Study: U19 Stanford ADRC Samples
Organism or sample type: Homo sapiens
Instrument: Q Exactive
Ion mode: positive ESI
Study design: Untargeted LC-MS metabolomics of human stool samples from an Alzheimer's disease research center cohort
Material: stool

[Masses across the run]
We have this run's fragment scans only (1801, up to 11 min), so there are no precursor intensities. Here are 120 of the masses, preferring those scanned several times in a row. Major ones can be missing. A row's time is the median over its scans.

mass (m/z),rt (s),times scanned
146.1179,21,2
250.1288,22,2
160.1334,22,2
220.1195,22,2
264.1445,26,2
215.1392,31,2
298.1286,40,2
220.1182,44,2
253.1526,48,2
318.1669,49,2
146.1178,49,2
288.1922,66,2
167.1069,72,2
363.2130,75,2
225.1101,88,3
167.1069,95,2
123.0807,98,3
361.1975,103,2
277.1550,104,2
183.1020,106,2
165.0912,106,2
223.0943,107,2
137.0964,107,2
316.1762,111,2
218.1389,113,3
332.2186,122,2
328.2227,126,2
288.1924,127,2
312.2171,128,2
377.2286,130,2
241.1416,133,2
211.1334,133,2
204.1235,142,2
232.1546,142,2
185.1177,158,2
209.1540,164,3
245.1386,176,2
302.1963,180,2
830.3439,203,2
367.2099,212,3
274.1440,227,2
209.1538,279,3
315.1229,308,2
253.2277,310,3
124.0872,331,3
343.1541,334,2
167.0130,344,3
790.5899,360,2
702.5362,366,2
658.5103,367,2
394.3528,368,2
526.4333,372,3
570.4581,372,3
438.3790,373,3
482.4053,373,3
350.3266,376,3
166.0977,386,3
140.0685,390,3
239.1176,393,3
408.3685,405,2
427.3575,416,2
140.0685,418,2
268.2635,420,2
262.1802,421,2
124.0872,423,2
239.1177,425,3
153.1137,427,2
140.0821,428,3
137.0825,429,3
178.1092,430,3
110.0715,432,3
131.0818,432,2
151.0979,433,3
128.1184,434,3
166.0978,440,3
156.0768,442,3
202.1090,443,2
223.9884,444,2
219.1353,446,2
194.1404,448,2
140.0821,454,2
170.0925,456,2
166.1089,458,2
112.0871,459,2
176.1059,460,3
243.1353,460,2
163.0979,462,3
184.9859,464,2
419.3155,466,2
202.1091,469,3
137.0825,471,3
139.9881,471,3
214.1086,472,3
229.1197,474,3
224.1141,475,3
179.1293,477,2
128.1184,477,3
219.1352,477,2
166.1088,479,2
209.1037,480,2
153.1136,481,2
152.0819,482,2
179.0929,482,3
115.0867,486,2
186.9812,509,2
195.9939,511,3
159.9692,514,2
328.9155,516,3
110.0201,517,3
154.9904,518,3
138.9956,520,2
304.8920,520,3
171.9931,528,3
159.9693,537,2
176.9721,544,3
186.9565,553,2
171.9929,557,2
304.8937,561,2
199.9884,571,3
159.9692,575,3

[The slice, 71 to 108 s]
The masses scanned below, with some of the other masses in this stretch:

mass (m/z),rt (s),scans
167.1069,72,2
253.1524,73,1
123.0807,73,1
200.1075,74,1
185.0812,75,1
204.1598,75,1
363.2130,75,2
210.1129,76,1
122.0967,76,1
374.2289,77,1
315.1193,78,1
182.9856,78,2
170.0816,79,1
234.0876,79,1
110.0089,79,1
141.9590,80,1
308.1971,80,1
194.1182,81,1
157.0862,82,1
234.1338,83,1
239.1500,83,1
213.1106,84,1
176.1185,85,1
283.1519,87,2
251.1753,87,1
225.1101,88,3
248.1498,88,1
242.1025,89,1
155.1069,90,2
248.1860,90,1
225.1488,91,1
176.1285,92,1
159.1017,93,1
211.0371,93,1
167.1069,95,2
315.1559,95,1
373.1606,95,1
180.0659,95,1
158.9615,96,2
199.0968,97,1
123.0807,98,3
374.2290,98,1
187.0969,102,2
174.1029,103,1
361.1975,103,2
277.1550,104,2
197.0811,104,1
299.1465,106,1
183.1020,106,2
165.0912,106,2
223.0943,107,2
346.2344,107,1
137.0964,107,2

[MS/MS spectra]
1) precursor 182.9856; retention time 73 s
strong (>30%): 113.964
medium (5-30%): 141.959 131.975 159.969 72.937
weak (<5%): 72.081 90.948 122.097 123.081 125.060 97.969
Likely inorganic or metal-containing ion. Estimated probability 0.80.

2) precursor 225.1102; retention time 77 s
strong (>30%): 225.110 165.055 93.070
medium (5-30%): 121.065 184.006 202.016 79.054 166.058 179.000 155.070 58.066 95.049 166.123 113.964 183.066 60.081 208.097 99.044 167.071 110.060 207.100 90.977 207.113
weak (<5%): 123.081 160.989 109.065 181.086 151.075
Likely formula C10H18O4 ([M+Na]+, ion C10H18NaO4+).

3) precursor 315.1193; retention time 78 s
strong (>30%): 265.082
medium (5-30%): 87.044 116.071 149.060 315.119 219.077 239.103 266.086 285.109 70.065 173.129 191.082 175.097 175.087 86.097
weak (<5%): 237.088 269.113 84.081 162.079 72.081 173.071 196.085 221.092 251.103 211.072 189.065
Likely formula C13H18N2O7 ([M+H]+, ion C13H19N2O7+). Estimated probability 0.95. Class: Carboxylic acids and derivatives.
Ranked candidates for C13H18N2O7 [M+H]+: COC1=C(NC(CO)C(=O)O)C=C(CO)CC1=NCC(=O)O (in silico) (0.11); not listed (0.89)
Assigned peaks: 70.065 = C4H8N+; 84.081 = C5H10N+; 86.097 = C5H12N+; 87.044 = C4H7O2+; 116.071 = C5H10NO2+; 149.060 = C9H9O2+; 175.087 = C10H11N2O+; 175.097 = C8H15O4+; 191.082 = C10H11N2O2+; 219.077 = C11H11N2O3+; 237.088 = C11H13N2O4+; 239.103 = C11H15N2O4+; 265.082 = C12H13N2O5+; 269.113 = C12H17N2O5+; 285.109 = C12H17N2O6+; 315.119 = C13H19N2O7+ (precursor)

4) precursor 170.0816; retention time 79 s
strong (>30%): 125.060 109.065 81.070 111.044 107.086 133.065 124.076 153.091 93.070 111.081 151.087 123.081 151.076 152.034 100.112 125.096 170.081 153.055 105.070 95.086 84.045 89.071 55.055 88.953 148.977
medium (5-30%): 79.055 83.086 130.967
Ion formula probably C8H12NO3+. Estimated probability 0.81.
Assigned peaks: 55.055 = C4H7+; 79.055 = C6H7+; 81.070 = C6H9+; 83.086 = C6H11+; 84.045 = C4H6NO+; 93.070 = C7H9+; 95.086 = C7H11+; 109.065 = C7H9O+; 111.044 = C6H7O2+; 111.081 = C7H11O+; 124.076 = C7H10NO+; 125.060 = C7H9O2+; 153.055 = C8H9O3+; 170.081 = C8H12NO3+ (precursor)

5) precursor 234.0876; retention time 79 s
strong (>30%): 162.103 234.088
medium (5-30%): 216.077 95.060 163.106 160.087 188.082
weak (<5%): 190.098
Ion formula C11H12N3O3+; adduct and structure open. Estimated probability 0.97.
Ranked candidates for C11H11N3O3 [M+H]+: O=Cc1cccn1C(Cc1cnc[nH]1)C(=O)O (in silico) (0.16); not listed (0.84)
Assigned peaks: 95.060 = C5H7N2+; 160.087 = C9H10N3+; 162.103 = C9H12N3+; 188.082 = C10H10N3O+; 216.077 = C11H10N3O2+; 234.088 = C11H12N3O3+ (precursor)

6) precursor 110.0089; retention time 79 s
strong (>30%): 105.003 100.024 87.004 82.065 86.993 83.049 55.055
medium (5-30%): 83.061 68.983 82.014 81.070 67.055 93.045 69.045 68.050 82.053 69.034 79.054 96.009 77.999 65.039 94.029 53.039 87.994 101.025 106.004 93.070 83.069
Likely magnesium adduct ion: MgC3H4NO2+. Estimated probability 0.79.

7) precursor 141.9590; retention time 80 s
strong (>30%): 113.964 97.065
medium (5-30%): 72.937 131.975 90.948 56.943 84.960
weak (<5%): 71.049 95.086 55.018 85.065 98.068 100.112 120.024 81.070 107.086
Likely iron adduct ion: FeC3H4NO2+. Estimated probability 0.97.

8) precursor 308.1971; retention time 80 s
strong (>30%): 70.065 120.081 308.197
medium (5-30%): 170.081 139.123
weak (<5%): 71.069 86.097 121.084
Ion formula probably C16H26N3O3+. Estimated probability 0.66.
Assigned peaks: 70.065 = C4H8N+; 120.081 = C8H10N+; 139.123 = C8H15N2+; 170.081 = C8H12NO3+; 308.197 = C16H26N3O3+ (precursor)

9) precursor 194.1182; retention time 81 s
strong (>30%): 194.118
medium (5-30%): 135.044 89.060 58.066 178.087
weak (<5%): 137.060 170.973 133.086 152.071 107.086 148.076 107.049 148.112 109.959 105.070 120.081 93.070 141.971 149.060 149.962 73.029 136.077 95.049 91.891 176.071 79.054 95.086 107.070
Likely formula C11H15NO2 ([M+H]+, ion C11H16NO2+). A better scan would help confirm this. Estimated probability 0.79.
Ranked candidates for C11H15NO2 [M+H]+: 3,4-Methylenedioxy-N-methylamphetamine (MDMA), CNC(C)Cc1ccc2c(c1)OCO2 (0.12); not listed (0.88)
Assigned peaks: 58.066 = C3H8N+; 73.029 = C3H5O2+; 79.054 = C6H7+; 93.070 = C7H9+; 95.049 = C6H7O+; 95.086 = C7H11+; 105.070 = C8H9+; 107.049 = C7H7O+; 107.086 = C8H11+; 120.081 = C8H10N+; 135.044 = C8H7O2+; 136.077 = C8H10NO+; 137.060 = C8H9O2+; 148.076 = C9H10NO+; 148.112 = C10H14N+; 149.060 = C9H9O2+; 152.071 = C8H10NO2+; 178.087 = C10H12NO2+; 194.118 = C11H16NO2+ (precursor)

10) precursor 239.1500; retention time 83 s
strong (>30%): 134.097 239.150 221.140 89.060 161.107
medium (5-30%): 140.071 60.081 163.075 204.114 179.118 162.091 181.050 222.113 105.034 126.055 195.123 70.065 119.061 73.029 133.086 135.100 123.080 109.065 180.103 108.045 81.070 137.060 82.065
Precursor loses H2O to 221.140, H2O + NH3 to 204.114. Low-mass fragments fit 161.107 C10H13N2+, 140.071 C7H10NO2+, 134.097 C9H12N+, 133.086 C6H13O3+, 126.055 C6H8NO2+, 119.061 C7H7N2+, 108.045 C6H6NO+, 89.060 C4H9O2+, 82.065 C5H8N+, 70.065 C4H8N+, 60.081 C3H10N+.

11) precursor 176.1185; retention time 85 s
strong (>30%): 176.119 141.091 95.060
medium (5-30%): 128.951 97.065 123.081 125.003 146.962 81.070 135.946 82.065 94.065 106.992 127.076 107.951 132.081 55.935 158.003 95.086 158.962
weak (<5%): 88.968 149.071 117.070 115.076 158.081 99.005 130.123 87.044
Ion formula probably C10H14N3+. This spectrum alone may not be enough to confirm it.

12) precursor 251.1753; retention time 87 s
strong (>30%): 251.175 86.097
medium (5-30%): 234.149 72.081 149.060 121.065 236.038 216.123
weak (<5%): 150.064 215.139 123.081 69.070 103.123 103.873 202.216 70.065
Likely formula C14H22N2O2 ([M+H]+, ion C14H23N2O2+). Estimated probability 0.93.
Ranked candidates for C14H22N2O2 [M+H]+: NCCCCCNC(=O)CCc1ccccc1O (in silico) (0.14); NCCCCCNC(=O)CCc1ccc(O)cc1 (in silico) (0.07); not listed (0.79)
Assigned peaks: 69.070 = C5H9+; 72.081 = C4H10N+; 86.097 = C5H12N+; 103.123 = C5H15N2+; 121.065 = C8H9O+; 123.081 = C8H11O+; 149.060 = C9H9O2+; 234.149 = C14H20NO2+; 251.175 = C14H23N2O2+ (precursor)

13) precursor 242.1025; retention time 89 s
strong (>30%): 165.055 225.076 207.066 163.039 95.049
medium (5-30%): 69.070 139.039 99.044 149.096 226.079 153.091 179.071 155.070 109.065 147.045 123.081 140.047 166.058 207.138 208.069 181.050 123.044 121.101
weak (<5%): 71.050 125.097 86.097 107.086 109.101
Ion formula C11H16NO5+; adduct and structure open. Estimated probability 0.99.
Assigned peaks: 69.070 = C5H9+; 71.050 = C4H7O+; 95.049 = C6H7O+; 99.044 = C5H7O2+; 107.086 = C8H11+; 109.065 = C7H9O+; 121.101 = C9H13+; 123.044 = C7H7O2+; 123.081 = C8H11O+; 125.097 = C8H13O+; 139.039 = C7H7O3+; 147.045 = C9H7O2+; 149.096 = C10H13O+; 153.091 = C9H13O2+; 155.070 = C8H11O3+; 163.039 = C9H7O3+; 165.055 = C9H9O3+; 179.071 = C10H11O3+; 181.050 = C9H9O4+; 207.066 = C11H11O4+; 225.076 = C11H13O5+

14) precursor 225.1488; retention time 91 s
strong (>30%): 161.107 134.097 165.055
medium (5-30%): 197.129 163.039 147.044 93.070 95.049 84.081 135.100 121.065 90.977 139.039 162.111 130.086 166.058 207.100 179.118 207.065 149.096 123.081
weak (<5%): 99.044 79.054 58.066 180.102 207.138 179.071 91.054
Low-mass fragments fit 149.096 C10H13O+, 139.039 C7H7O3+, 123.081 C8H11O+, 121.065 C8H9O+, 95.049 C6H7O+, 93.070 C7H9+.

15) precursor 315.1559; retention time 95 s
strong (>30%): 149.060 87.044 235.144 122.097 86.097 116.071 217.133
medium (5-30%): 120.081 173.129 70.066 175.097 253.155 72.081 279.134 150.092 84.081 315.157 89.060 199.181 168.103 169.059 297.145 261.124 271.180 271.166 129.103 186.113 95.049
Ion formula probably C14H23N2O6+. Estimated probability 0.57.
Assigned peaks: 70.066 = C4H8N+; 72.081 = C4H10N+; 84.081 = C5H10N+; 86.097 = C5H12N+; 87.044 = C4H7O2+; 89.060 = C4H9O2+; 95.049 = C6H7O+; 116.071 = C5H10NO2+; 120.081 = C8H10N+; 122.097 = C8H12N+; 129.103 = C6H13N2O+; 149.060 = C9H9O2+; 150.092 = C9H12NO+; 168.103 = C9H14NO2+; 173.129 = C8H17N2O2+; 175.097 = C8H15O4+; 186.113 = C9H16NO3+; 199.181 = C11H23N2O+; 217.133 = C13H17N2O+; 235.144 = C13H19N2O2+; 253.155 = C13H21N2O3+; 261.124 = C14H17N2O3+; 271.166 = C13H23N2O4+; 279.134 = C14H19N2O4+; 297.145 = C14H21N2O5+; 315.157 = C14H23N2O6+ (precursor)

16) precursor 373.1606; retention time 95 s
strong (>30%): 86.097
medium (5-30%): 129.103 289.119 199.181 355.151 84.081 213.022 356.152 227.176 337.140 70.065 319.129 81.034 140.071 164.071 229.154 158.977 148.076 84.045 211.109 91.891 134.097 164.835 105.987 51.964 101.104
Ion formula probably C16H25N2O8+. Estimated probability 0.59.
Assigned peaks: 70.065 = C4H8N+; 81.034 = C5H5O+; 84.045 = C4H6NO+; 84.081 = C5H10N+; 86.097 = C5H12N+; 129.103 = C6H13N2O+; 134.097 = C9H12N+; 140.071 = C7H10NO2+; 148.076 = C9H10NO+; 164.071 = C9H10NO2+; 211.109 = C10H15N2O3+; 227.176 = C12H23N2O2+; 229.154 = C11H21N2O3+; 289.119 = C15H17N2O4+; 319.129 = C16H19N2O5+; 337.140 = C16H21N2O6+; 355.151 = C16H23N2O7+

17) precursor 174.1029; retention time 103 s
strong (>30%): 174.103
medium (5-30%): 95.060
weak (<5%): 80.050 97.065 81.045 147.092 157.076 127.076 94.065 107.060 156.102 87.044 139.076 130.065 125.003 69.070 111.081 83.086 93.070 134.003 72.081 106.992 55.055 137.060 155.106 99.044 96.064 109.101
Ion formula probably C10H12N3+. Estimated probability 0.70.
Assigned peaks: 55.055 = C4H7+; 69.070 = C5H9+; 80.050 = C5H6N+; 81.045 = C4H5N2+; 93.070 = C7H9+; 94.065 = C6H8N+; 95.060 = C5H7N2+; 107.060 = C6H7N2+; 130.065 = C9H8N+; 147.092 = C9H11N2+; 157.076 = C10H9N2+; 174.103 = C10H12N3+ (precursor)

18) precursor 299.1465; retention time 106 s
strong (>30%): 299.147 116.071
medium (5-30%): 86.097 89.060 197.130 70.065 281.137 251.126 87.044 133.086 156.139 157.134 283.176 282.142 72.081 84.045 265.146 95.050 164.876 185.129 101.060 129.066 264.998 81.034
Formula C11H18N6O4 ([M+H]+), rings plus double bonds: 6. No structure assigned.
Assigned peaks: 70.065 = C4H8N+; 72.081 = C4H10N+; 81.034 = C5H5O+; 84.045 = C4H6NO+; 86.097 = C5H12N+; 87.044 = C4H7O2+; 89.060 = C4H9O2+; 95.050 = C6H7O+; 101.060 = C5H9O2+; 116.071 = C5H10NO2+; 129.066 = C5H9N2O2+; 133.086 = C6H13O3+; 157.134 = C8H17N2O+; 185.129 = C9H17N2O2+; 251.126 = C10H15N6O2+; 281.137 = C11H17N6O3+; 299.147 = C11H19N6O4+ (precursor)

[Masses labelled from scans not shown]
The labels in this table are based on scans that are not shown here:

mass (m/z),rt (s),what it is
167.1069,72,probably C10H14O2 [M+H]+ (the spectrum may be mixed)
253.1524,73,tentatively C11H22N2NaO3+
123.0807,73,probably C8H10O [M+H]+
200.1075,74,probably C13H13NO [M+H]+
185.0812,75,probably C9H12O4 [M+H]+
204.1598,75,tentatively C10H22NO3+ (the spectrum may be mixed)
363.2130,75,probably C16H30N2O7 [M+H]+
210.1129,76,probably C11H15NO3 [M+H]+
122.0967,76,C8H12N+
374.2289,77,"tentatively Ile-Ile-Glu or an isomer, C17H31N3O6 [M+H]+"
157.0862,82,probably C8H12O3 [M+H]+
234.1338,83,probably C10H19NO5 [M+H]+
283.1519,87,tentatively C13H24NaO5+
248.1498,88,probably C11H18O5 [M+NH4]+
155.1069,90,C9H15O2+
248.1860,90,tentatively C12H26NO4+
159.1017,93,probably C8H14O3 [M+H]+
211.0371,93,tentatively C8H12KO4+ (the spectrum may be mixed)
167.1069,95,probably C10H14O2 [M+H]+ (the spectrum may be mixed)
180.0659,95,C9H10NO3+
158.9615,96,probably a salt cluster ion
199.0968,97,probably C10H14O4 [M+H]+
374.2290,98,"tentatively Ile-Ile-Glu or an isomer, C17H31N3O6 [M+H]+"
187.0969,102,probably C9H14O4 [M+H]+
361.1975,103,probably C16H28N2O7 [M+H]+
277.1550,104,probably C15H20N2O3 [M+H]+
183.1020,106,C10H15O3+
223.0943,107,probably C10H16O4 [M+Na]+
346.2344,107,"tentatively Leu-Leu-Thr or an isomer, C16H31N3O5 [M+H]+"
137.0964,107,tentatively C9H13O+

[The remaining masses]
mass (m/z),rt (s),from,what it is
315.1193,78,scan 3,probably C13H18N2O7 [M+H]+
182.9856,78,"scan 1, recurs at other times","probably an inorganic or metal-containing ion (perhaps background, or a peak's tail)"
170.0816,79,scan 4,tentatively C8H12NO3+
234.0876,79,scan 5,C11H12N3O3+
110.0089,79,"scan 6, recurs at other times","probably a magnesium adduct ion (perhaps background, or a peak's tail)"
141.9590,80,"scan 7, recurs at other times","probably an iron adduct ion (perhaps background, or a peak's tail)"
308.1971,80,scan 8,tentatively C16H26N3O3+
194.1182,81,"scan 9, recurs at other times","probably C11H15NO2 [M+H]+ (perhaps background, or a peak's tail)"
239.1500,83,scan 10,no label
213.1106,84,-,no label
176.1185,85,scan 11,tentatively C10H14N3+
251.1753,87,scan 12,probably C14H22N2O2 [M+H]+
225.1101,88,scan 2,probably C10H18O4 [M+Na]+
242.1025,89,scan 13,C11H16NO5+
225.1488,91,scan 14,no label
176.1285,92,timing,probably [M+NH4]+ of the molecule that gives 159.1017 (C8H14O3)
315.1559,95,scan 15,tentatively C14H23N2O6+
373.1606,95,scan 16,tentatively C16H25N2O8+
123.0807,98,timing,probably [M+H-2H2O]+ of the molecule that gives 159.1017 (C8H14O3)
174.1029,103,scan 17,tentatively C10H12N3+
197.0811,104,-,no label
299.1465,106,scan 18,probably C11H18N6O4 [M+H]+
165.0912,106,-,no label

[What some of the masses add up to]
- At 93 s, 3 masses probably come from one molecule, C8H14O3: 159.1017 [M+H]+, 176.1285 [M+NH4]+ and 123.0807 [M+H-2H2O]+.